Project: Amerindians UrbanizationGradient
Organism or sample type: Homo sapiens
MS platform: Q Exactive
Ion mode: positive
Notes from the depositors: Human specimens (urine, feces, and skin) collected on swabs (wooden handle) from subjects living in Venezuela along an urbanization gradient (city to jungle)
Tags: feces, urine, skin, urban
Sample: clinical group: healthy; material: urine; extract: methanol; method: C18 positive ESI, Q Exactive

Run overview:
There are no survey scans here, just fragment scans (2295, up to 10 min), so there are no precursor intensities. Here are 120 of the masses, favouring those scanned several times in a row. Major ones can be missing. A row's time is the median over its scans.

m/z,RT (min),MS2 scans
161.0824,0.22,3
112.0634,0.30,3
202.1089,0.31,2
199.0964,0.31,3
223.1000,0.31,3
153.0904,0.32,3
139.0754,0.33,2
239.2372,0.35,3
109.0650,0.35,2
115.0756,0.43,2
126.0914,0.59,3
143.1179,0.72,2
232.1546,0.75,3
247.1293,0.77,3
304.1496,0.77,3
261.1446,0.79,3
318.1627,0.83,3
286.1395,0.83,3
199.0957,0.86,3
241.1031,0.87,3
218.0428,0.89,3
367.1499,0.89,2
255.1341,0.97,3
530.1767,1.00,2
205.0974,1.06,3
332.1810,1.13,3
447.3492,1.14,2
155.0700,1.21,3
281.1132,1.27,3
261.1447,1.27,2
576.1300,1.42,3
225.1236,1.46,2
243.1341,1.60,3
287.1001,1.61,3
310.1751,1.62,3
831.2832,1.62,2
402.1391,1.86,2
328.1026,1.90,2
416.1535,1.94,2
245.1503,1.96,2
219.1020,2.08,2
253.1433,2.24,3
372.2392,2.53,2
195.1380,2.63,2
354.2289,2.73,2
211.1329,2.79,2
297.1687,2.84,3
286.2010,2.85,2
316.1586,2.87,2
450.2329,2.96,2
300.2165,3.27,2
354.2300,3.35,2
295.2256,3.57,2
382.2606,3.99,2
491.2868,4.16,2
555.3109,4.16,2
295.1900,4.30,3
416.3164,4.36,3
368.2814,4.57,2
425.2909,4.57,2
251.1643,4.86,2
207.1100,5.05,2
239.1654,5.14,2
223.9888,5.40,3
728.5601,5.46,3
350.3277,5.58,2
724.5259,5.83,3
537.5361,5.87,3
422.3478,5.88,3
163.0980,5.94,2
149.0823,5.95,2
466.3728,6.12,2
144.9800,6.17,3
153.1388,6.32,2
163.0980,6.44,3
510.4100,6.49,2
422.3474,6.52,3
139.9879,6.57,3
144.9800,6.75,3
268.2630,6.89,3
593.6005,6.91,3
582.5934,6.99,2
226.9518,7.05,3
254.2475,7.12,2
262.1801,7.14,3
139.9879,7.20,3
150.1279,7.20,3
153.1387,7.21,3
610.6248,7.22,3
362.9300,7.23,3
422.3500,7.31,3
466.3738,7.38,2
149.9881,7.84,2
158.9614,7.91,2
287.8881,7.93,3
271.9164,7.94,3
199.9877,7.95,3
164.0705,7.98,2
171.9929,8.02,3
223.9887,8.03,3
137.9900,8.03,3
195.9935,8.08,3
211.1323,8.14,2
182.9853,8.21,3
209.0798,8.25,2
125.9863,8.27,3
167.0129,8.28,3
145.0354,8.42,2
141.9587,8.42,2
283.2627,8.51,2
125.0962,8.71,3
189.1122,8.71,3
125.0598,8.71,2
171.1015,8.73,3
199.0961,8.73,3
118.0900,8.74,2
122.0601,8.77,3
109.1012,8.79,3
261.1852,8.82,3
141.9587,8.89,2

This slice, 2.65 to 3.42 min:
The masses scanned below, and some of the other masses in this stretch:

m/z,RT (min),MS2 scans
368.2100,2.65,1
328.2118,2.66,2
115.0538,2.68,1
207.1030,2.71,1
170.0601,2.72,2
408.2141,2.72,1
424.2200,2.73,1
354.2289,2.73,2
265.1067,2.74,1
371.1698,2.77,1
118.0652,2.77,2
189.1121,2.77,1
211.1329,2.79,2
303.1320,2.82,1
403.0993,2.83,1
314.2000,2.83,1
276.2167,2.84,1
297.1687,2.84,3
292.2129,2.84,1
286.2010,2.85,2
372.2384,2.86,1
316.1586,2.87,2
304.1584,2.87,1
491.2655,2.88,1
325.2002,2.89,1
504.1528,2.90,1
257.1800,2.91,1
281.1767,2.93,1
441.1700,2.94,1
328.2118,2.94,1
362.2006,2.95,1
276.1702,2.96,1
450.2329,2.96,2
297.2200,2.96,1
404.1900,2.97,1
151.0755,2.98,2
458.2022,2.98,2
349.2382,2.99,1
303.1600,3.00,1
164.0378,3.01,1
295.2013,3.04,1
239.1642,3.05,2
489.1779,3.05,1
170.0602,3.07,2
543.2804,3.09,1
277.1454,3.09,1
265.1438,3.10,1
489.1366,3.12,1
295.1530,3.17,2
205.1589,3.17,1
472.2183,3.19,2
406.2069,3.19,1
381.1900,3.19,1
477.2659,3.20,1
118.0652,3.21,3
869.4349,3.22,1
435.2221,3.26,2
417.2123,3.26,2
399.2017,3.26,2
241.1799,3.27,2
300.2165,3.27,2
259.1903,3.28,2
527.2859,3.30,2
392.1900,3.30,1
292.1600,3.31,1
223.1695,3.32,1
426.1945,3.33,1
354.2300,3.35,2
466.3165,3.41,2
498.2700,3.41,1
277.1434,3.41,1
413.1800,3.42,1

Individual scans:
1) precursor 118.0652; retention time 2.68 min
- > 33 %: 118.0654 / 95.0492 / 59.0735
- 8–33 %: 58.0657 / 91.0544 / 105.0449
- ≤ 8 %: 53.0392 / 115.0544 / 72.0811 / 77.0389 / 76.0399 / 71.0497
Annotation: Ion formula C8H8N+; adduct and structure open.

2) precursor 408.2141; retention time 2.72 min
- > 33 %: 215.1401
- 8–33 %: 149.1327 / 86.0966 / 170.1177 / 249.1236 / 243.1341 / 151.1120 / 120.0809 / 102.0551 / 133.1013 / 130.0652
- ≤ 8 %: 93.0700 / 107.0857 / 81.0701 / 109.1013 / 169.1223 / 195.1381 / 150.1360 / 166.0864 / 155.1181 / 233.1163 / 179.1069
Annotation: C20H30N3O6+; most likely C20H29N3O6 as [M+H]+. No structure assigned. Confidence 0.93.
Assigned peaks:
- 249.1236 C13H17N2O3+
- 243.1341 C11H19N2O4+
- 215.1401 C10H19N2O3+
- 195.1381 C12H19O2+
- 179.1069 C11H15O2+
- 170.1177 C9H16NO2+
- 169.1223 C10H17O2+
- 166.0864 C9H12NO2+
- 155.1181 C8H15N2O+
- 151.1120 C10H15O+
- 149.1327 C11H17+
- 133.1013 C10H13+
- 130.0652 C9H8N+
- 120.0809 C8H10N+
- 109.1013 C8H13+
- 107.0857 C8H11+
- 102.0551 C4H8NO2+
- 93.0700 C7H9+
- 86.0966 C5H12N+
- 81.0701 C6H9+

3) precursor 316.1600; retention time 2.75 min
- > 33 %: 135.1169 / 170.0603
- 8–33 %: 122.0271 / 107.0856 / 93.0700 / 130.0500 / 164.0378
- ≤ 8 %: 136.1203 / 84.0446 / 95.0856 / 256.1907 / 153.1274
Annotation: Ion formula probably C15H26NO4S+. Confidence 0.77.
Assigned peaks:
- 170.0603 C11H8NO+
- 164.0378 C5H10NO3S+
- 135.1169 C10H15+
- 130.0500 C5H8NO3+
- 122.0271 C3H8NO2S+
- 107.0856 C8H11+
- 93.0700 C7H9+

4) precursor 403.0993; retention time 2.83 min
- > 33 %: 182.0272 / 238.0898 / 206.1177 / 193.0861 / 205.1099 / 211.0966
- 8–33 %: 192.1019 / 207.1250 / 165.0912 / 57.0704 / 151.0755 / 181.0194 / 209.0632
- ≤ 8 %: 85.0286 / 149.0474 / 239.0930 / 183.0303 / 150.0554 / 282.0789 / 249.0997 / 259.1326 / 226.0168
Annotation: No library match. Tentative formulas, best first: C16H23N2O6S2+, score 0.31; C19H20ClN4O2S+, score 0.14. Low-mass fragments fit 57.0704 C4H9+.

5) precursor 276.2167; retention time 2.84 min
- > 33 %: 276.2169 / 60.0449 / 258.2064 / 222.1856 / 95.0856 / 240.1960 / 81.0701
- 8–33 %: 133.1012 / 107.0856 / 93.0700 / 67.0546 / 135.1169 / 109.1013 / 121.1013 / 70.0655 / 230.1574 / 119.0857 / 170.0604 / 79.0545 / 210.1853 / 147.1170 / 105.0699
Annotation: C14H30NO4+; most likely C14H29NO4 as [M+H]+. No structure assigned. Confidence 0.93.
Assigned peaks:
- 276.2169 C14H30NO4+ (precursor)
- 258.2064 C14H28NO3+ loss of H2O
- 240.1960 C14H26NO2+ loss of 2 H2O
- 222.1856 C14H24NO+ loss of 3 H2O
- 210.1853 C13H24NO+
- 147.1170 C11H15+
- 135.1169 C10H15+
- 133.1012 C10H13+
- 121.1013 C9H13+
- 119.0857 C9H11+
- 109.1013 C8H13+
- 107.0856 C8H11+
- 105.0699 C8H9+
- 95.0856 C7H11+
- 93.0700 C7H9+
- 81.0701 C6H9+
- 79.0545 C6H7+
- 70.0655 C4H8N+
- 67.0546 C5H7+
- 60.0449 C2H6NO+

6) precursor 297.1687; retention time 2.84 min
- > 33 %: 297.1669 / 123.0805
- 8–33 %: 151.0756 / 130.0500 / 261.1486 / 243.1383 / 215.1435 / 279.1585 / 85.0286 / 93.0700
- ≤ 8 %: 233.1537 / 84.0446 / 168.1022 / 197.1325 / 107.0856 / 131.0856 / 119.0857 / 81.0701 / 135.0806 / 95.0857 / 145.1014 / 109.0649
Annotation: A weak lead: FA 14:1;O3, C14H26O5, [M+Na]+. Another ion of the same compound would help confirm this. Confidence 0.57.
Assigned peaks:
- 297.1669 C14H26NaO5+ (precursor)
- 279.1585 C14H24NaO4+ loss of H2O
- 151.0756 C9H11O2+
- 145.1014 C11H13+
- 135.0806 C9H11O+
- 131.0856 C10H11+
- 123.0805 C8H11O+
- 119.0857 C9H11+
- 109.0649 C7H9O+
- 107.0856 C8H11+
- 95.0857 C7H11+
- 93.0700 C7H9+
- 85.0286 C4H5O2+
- 81.0701 C6H9+

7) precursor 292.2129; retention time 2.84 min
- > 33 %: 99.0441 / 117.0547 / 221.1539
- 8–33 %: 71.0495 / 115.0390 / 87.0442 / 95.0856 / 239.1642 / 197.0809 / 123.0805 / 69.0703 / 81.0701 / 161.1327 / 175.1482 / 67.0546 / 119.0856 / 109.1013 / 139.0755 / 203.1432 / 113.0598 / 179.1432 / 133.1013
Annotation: Appears at about the same time as scan 6, and together they fit one molecule, C14H26O5, as [M+Na]+ there and [M+NH4]+ here. A weak lead: FA 14:1;O3, C14H26O5, [M+NH4]+. Confidence 0.71.
Assigned peaks:
- 239.1642 C14H23O3+ loss of 2 H2O + NH3
- 221.1539 C14H21O2+
- 203.1432 C14H19O+
- 179.1432 C12H19O+
- 175.1482 C13H19+
- 161.1327 C12H17+
- 139.0755 C8H11O2+
- 133.1013 C10H13+
- 123.0805 C8H11O+
- 119.0856 C9H11+
- 117.0547 C5H9O3+
- 115.0390 C5H7O3+
- 113.0598 C6H9O2+
- 109.1013 C8H13+
- 99.0441 C5H7O2+
- 95.0856 C7H11+
- 87.0442 C4H7O2+
- 81.0701 C6H9+
- 71.0495 C4H7O+
- 69.0703 C5H9+
- 67.0546 C5H7+

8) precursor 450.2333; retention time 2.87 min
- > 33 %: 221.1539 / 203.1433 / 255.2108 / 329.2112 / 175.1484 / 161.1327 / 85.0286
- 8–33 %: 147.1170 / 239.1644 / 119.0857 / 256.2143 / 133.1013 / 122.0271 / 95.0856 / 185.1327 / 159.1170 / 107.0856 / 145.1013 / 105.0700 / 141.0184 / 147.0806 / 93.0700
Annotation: Ion formula probably C20H36NO10+. A better scan would help confirm this. Confidence 0.70.
Assigned peaks:
- 255.2108 C19H27+
- 239.1644 C14H23O3+
- 221.1539 C14H21O2+
- 203.1433 C14H19O+
- 185.1327 C14H17+
- 175.1484 C13H19+
- 161.1327 C12H17+
- 159.1170 C12H15+
- 147.1170 C11H15+
- 147.0806 C10H11O+
- 145.1013 C11H13+
- 141.0184 C6H5O4+
- 133.1013 C10H13+
- 119.0857 C9H11+
- 107.0856 C8H11+
- 105.0700 C8H9+
- 95.0856 C7H11+
- 93.0700 C7H9+
- 85.0286 C4H5O2+

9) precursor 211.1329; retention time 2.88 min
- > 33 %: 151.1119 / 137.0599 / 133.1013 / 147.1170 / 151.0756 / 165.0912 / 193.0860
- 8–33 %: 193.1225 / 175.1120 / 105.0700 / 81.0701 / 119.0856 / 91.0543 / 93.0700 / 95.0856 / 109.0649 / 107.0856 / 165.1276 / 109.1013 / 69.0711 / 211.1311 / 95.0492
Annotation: Likely Jasmonic acid, CCC=CCC1C(=O)CCC1CC(=O)O (C12H18O3, [M+H]+). Confidence 0.80.
Assigned peaks:
- 211.1311 C12H19O3+ (precursor)
- 193.1225 C12H17O2+ loss of H2O
- 175.1120 C12H15O+ loss of 2 H2O
- 165.1276 C11H17O+ loss of CH2O2
- 165.0912 C10H13O2+ loss of C2H6O
- 151.1119 C10H15O+ from *C1CCC(=O)C1CC=CCC
- 151.0756 C9H11O2+ loss of C3H8O
- 147.1170 C11H15+ loss of CH2O2 + H2O
- 137.0599 C8H9O2+ loss of C4H10O
- 133.1013 C10H13+ loss of C2H6O3
- 119.0856 C9H11+ loss of C3H8O3
- 109.1013 C8H13+
- 109.0649 C7H9O+
- 107.0856 C8H11+
- 105.0700 C8H9+
- 95.0856 C7H11+
- 95.0492 C6H7O+
- 93.0700 C7H9+
- 91.0543 C7H7+
- 81.0701 C6H9+
Structure candidates for C12H18O3 [M+H]+, most likely first:
- Jasmonic acid, CCC=CCC1C(=O)CCC1CC(=O)O (80%)
- other (20%)

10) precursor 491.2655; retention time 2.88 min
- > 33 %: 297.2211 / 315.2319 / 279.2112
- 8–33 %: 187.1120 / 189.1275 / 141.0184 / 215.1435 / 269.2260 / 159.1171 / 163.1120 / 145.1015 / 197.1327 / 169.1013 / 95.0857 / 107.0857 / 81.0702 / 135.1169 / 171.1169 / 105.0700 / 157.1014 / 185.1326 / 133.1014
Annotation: Ion formula C27H39O8+; adduct and structure open. Confidence 0.99.
Assigned peaks:
- 315.2319 C21H31O2+
- 297.2211 C21H29O+
- 279.2112 C21H27+
- 269.2260 C20H29+
- 215.1435 C15H19O+
- 197.1327 C15H17+
- 189.1275 C13H17O+
- 187.1120 C13H15O+
- 185.1326 C14H17+
- 171.1169 C13H15+
- 169.1013 C13H13+
- 163.1120 C11H15O+
- 159.1171 C12H15+
- 157.1014 C12H13+
- 145.1015 C11H13+
- 141.0184 C6H5O4+
- 135.1169 C10H15+
- 133.1014 C10H13+
- 107.0857 C8H11+
- 105.0700 C8H9+
- 95.0857 C7H11+
- 81.0702 C6H9+

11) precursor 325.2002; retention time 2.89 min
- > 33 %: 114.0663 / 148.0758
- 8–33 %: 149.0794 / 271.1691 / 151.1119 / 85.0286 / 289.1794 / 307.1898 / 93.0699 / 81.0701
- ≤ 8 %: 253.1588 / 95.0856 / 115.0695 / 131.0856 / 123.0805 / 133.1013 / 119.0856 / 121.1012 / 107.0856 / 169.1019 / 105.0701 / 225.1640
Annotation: Ion formula probably C18H29O5+. A better scan would help confirm this.

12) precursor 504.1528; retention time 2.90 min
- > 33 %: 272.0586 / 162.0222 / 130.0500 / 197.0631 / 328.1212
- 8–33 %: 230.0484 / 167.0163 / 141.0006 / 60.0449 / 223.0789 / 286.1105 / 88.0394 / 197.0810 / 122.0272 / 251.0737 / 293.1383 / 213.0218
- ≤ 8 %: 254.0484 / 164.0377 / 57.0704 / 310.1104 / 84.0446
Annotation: Probably not a sample metabolite as such: calcium adduct ion, CaC17H35NO11Cl+. Confidence 0.53.

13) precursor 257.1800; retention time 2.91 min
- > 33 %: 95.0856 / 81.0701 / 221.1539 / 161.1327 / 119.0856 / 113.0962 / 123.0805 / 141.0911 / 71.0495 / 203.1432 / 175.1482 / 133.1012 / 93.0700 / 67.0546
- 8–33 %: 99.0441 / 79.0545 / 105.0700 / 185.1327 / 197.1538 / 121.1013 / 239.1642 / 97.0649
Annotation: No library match. Formula: undetermined. Low-mass fragments fit 95.0856 C7H11+, 93.0700 C7H9+, 81.0701 C6H9+, 79.0545 C6H7+, 67.0546 C5H7+.

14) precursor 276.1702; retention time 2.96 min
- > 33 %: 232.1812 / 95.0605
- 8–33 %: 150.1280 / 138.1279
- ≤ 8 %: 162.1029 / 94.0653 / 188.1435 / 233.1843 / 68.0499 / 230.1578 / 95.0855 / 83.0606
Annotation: Ion formula C15H22N3O2+; adduct and structure open. Confidence 0.95.
Assigned peaks:
- 232.1812 C14H22N3+ loss of CO2
- 188.1435 C13H18N+ loss of C2H4N2O2
- 162.1029 C9H12N3+
- 150.1280 C10H16N+
- 138.1279 C9H16N+
- 95.0605 C5H7N2+
- 94.0653 C6H8N+
Structure candidates for C15H21N3O2 [M+H]+, most likely first:
- CCCCCc1cccn1C(Cc1cnc[nH]1)C(=O)O (in silico) (12%)
- other (88%)

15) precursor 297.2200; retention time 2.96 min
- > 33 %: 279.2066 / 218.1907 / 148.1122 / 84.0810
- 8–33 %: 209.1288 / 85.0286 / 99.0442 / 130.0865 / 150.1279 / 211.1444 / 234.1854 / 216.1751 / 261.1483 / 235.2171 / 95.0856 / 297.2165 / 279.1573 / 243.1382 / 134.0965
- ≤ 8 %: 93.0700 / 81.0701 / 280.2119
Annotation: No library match. Formula: undetermined. Low-mass fragments fit 95.0856 C7H11+, 93.0700 C7H9+, 85.0286 C4H5O2+, 84.0810 C5H10N+, 81.0701 C6H9+. Often a marker: 84.0810 (lysine or pipecolate immonium); isomers are possible.

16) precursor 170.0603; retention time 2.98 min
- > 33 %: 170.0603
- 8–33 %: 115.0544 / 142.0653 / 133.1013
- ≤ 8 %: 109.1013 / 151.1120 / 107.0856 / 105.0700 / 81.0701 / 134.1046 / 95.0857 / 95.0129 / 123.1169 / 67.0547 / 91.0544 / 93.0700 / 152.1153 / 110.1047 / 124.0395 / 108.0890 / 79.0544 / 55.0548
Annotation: Ion formula C11H8NO+; adduct and structure open.

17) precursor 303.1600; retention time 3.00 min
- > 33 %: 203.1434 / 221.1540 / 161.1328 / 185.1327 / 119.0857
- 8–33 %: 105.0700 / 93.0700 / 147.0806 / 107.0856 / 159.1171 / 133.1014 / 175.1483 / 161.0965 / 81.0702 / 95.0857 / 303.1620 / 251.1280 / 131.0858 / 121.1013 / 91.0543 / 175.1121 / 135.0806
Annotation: Ion formula probably C18H23O4+. Possibly formed in the source. Confidence 0.71.
Assigned peaks:
- 303.1620 C18H23O4+ (precursor)
- 251.1280 C14H19O4+ loss of C4H4
- 221.1540 C14H21O2+ loss of C4H2O2
- 203.1434 C14H19O+
- 185.1327 C14H17+
- 175.1483 C13H19+
- 175.1121 C12H15O+
- 161.1328 C12H17+
- 161.0965 C11H13O+
- 159.1171 C12H15+
- 147.0806 C10H11O+
- 135.0806 C9H11O+
- 133.1014 C10H13+
- 131.0858 C10H11+
- 121.1013 C9H13+
- 119.0857 C9H11+
- 107.0856 C8H11+
- 105.0700 C8H9+
- 95.0857 C7H11+
- 93.0700 C7H9+
- 91.0543 C7H7+
- 81.0702 C6H9+

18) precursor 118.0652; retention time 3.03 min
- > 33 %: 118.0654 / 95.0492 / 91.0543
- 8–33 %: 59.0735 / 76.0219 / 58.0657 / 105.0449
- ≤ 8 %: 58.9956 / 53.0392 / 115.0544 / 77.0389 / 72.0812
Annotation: Ion formula C8H8N+; adduct and structure open.

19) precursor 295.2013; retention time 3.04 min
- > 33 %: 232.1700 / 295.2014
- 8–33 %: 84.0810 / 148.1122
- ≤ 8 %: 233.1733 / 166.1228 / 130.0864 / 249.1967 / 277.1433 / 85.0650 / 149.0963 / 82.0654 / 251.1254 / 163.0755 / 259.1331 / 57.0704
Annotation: Ion formula C16H27N2O3+; adduct and structure open. Confidence 0.97.
Assigned peaks:
- 295.2014 C16H27N2O3+ (precursor)
- 232.1700 C15H22NO+ loss of CH5NO2
- 166.1228 C10H16NO+
- 148.1122 C10H14N+
- 130.0864 C6H12NO2+
- 84.0810 C5H10N+

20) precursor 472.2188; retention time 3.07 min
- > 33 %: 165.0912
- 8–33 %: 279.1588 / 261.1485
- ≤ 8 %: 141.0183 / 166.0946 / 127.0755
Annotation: Likely alpha-CEHC glucuronide, Cc1c(C)c2c(c(C)c1OC1OC(C(=O)O)C(O)C(O)C1O)CCC(C)(CCC(=O)O)O2 or a close isomer (C22H30O10, [M+NH4]+). Confidence 0.86.
Assigned peaks:
- 279.1588 C16H23O4+
- 261.1485 C16H21O3+
- 165.0912 C10H13O2+
- 141.0183 C6H5O4+
Structure candidates for C22H30O10 [M+NH4]+, most likely first:
- alpha-CEHC glucuronide, Cc1c(C)c2c(c(C)c1OC1OC(C(=O)O)C(O)C(O)C1O)CCC(C)(CCC(=O)O)O2 (36%)
- other (64%)

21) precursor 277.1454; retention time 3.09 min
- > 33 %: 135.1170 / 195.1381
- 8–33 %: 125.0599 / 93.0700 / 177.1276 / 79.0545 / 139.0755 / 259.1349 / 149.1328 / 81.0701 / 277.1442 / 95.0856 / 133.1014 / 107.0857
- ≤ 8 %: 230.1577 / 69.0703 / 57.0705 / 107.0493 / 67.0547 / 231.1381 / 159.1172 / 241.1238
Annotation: Ion formula probably C16H21O4+. Confidence 0.79.
Assigned peaks:
- 277.1442 C16H21O4+ (precursor)
- 241.1238 C16H17O2+ loss of 2 H2O
- 231.1381 C15H19O2+ loss of CH2O2
- 195.1381 C12H19O2+ loss of C4H2O2
- 177.1276 C12H17O+
- 159.1172 C12H15+
- 149.1328 C11H17+
- 139.0755 C8H11O2+
- 135.1170 C10H15+
- 133.1014 C10H13+
- 125.0599 C7H9O2+
- 107.0857 C8H11+
- 107.0493 C7H7O+
- 95.0856 C7H11+
- 93.0700 C7H9+
- 81.0701 C6H9+
- 79.0545 C6H7+
- 69.0703 C5H9+
- 67.0547 C5H7+
- 57.0705 C4H9+

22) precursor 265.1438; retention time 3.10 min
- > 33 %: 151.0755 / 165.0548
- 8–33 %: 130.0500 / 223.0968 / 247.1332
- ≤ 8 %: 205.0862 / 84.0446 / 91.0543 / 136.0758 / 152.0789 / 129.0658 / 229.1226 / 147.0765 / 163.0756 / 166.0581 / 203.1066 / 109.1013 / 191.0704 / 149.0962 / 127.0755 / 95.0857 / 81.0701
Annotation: Tentatively Gamma-CEHC, Cc1c(O)cc2c(c1C)OC(C)(CCC(=O)O)CC2 (C15H20O4, [M+H]+). Confidence 0.64.
Assigned peaks:
- 247.1332 C15H19O3+ loss of H2O
- 229.1226 C15H17O2+ loss of 2 H2O
- 223.0968 C12H15O4+ loss of C3H6
- 205.0862 C12H13O3+ loss of C3H8O
- 165.0548 C9H9O3+
- 151.0755 C9H11O2+
- 91.0543 C7H7+
Structure candidates for C15H20O4 [M+H]+, most likely first:
- Gamma-CEHC, Cc1c(O)cc2c(c1C)OC(C)(CCC(=O)O)CC2 (64%)
- Cc1cc(O)c(C)c2c1OC(C)(CCC(=O)O)CC2 (10%)
- other (26%)

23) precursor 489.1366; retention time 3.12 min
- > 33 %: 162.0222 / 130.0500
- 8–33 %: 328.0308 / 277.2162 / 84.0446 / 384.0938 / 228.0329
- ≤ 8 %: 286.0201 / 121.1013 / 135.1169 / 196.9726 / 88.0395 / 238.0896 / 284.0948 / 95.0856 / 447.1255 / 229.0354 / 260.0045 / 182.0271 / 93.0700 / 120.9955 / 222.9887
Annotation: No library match. Formula: undetermined. Low-mass fragments fit 135.1169 C10H15+, 130.0500 C5H8NO3+, 121.1013 C9H13+, 95.0856 C7H11+, 93.0700 C7H9+, 88.0395 C3H6NO2+, 84.0446 C4H6NO+.

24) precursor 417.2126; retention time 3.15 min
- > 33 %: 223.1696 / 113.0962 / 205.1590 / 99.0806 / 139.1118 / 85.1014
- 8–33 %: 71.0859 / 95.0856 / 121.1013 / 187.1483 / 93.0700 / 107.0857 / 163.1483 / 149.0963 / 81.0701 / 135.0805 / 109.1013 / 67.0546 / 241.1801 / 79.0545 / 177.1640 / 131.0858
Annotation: C20H33O9+; most likely C20H32O9 as [M+H]+. No structure assigned. Confidence 0.79.
Assigned peaks:
- 241.1801 C14H25O3+
- 223.1696 C14H23O2+
- 205.1590 C14H21O+
- 187.1483 C14H19+
- 177.1640 C13H21+
- 163.1483 C12H19+
- 149.0963 C10H13O+
- 139.1118 C9H15O+
- 135.0805 C9H11O+
- 131.0858 C10H11+
- 121.1013 C9H13+
- 113.0962 C7H13O+
- 109.1013 C8H13+
- 107.0857 C8H11+
- 99.0806 C6H11O+
- 95.0856 C7H11+
- 93.0700 C7H9+
- 85.1014 C6H13+
- 81.0701 C6H9+
- 79.0545 C6H7+
- 71.0859 C5H11+
- 67.0546 C5H7+

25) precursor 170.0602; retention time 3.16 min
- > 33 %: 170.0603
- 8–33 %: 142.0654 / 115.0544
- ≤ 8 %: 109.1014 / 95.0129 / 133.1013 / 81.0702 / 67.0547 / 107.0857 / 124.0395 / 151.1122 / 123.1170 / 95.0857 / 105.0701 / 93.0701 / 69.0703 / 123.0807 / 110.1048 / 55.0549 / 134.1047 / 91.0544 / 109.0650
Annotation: Ion formula C11H8NO+; adduct and structure open. A better scan would help confirm this.

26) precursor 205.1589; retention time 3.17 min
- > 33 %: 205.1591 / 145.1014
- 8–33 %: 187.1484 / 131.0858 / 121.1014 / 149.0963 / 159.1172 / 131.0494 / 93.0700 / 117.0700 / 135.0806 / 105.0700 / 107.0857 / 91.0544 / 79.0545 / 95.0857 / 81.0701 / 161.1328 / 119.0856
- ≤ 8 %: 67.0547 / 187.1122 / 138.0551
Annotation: Ion formula C14H21O+; adduct and structure open. Confidence 1.00.
Assigned peaks:
- 205.1591 C14H21O+ (precursor)
- 187.1484 C14H19+ loss of H2O
- 161.1328 C12H17+ loss of C2H4O
- 159.1172 C12H15+ loss of C2H6O
- 149.0963 C10H13O+ loss of C4H8
- 145.1014 C11H13+ loss of C3H8O
- 135.0806 C9H11O+ loss of C5H10
- 131.0858 C10H11+ loss of C4H10O
- 121.1014 C9H13+ loss of C5H8O
- 119.0856 C9H11+ loss of C5H10O
- 117.0700 C9H9+ loss of C5H12O
- 107.0857 C8H11+ loss of C6H10O
- 105.0700 C8H9+
- 95.0857 C7H11+
- 93.0700 C7H9+
- 91.0544 C7H7+
- 81.0701 C6H9+
- 79.0545 C6H7+
- 67.0547 C5H7+

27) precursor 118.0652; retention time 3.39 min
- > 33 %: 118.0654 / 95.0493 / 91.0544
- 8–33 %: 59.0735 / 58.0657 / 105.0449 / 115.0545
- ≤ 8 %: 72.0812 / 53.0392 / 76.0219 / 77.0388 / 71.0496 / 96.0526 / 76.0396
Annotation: Ion formula C8H8N+; adduct and structure open.

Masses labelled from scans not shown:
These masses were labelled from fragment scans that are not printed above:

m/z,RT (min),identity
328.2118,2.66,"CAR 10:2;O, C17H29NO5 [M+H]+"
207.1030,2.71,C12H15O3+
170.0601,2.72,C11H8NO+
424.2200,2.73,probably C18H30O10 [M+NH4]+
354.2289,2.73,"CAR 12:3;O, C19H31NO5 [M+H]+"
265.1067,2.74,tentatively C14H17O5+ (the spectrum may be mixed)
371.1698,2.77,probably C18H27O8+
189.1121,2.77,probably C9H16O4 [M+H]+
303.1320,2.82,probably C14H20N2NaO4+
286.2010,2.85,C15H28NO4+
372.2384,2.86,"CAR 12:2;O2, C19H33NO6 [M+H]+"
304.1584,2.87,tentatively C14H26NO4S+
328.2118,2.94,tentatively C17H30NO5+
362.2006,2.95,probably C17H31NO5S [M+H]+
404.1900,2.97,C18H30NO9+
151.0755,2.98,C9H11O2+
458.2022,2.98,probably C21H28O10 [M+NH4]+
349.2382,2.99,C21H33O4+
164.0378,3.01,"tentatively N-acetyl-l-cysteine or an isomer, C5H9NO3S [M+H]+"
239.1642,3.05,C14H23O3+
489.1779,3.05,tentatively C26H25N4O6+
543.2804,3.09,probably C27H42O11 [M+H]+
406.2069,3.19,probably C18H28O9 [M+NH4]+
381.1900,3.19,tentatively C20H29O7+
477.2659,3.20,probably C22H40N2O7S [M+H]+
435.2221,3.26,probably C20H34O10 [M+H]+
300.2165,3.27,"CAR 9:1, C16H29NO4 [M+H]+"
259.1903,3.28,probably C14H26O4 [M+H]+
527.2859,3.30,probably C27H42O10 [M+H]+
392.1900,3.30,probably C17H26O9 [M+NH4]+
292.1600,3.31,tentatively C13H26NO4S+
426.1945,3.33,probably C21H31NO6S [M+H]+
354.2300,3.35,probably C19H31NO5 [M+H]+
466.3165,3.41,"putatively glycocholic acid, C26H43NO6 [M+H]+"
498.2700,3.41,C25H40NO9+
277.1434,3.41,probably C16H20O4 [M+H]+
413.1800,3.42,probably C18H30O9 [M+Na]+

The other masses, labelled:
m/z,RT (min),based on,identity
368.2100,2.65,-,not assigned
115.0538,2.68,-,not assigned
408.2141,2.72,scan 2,probably C20H29N3O6 [M+H]+
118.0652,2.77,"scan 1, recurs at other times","probably C8H8N+ (perhaps background, or a peak's tail)"
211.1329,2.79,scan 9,"likely Jasmonic acid, C12H18O3 [M+H]+"
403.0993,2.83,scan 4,not assigned
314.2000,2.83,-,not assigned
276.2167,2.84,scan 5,probably C14H29NO4 [M+H]+
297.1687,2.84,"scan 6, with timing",probably [M+Na]+ of the molecule that gives 292.2129 (tentatively FA 14:1;O3)
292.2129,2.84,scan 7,"tentatively FA 14:1;O3, C14H26O5 [M+NH4]+"
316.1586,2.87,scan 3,tentatively C15H26NO4S+
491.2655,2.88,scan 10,C27H39O8+
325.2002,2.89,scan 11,tentatively C18H29O5+
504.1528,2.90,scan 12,probably a calcium adduct ion
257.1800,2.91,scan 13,not assigned
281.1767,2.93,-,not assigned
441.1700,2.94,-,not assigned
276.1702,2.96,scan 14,C15H22N3O2+
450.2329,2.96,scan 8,tentatively C20H36NO10+
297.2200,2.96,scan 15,not assigned
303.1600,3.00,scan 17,tentatively C18H23O4+
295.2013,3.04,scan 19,C16H27N2O3+
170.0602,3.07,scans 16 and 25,probably C11H8NO+
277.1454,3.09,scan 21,tentatively C16H21O4+
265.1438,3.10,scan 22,"tentatively Gamma-CEHC, C15H20O4 [M+H]+"
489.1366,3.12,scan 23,not assigned
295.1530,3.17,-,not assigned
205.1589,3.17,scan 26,C14H21O+
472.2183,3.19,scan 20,"likely alpha-CEHC glucuronide or an isomer, C22H30O10 [M+NH4]+"
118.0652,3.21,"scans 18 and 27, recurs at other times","probably C8H8N+ (perhaps background, or a peak's tail)"
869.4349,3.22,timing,probably [2M+H]+ of the molecule that gives 435.2221 (C20H34O10)
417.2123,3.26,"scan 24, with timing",probably [M+H-H2O]+ of the molecule that gives 435.2221 (C20H34O10)
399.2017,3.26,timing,probably [M+H-2H2O]+ of the molecule that gives 435.2221 (C20H34O10)
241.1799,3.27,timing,probably [M+H-H2O]+ of the molecule that gives 259.1903 (C14H26O4)
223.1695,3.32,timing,probably [M+H-2H2O]+ of the molecule that gives 259.1903 (C14H26O4)

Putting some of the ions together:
- At 2.84 min, 2 masses probably come from one molecule, tentatively FA 14:1;O3 (C14H26O5): 292.2129 [M+NH4]+ and 297.1687 [M+Na]+.
- At 3.26 min, 4 masses probably come from one molecule, C20H34O10: 435.2221 [M+H]+, 417.2123 [M+H-H2O]+, 399.2017 [M+H-2H2O]+ and 869.4349 [2M+H]+.
- At 3.28 min, 3 masses probably come from one molecule, C14H26O4: 259.1903 [M+H]+, 241.1799 [M+H-H2O]+ and 223.1695 [M+H-2H2O]+.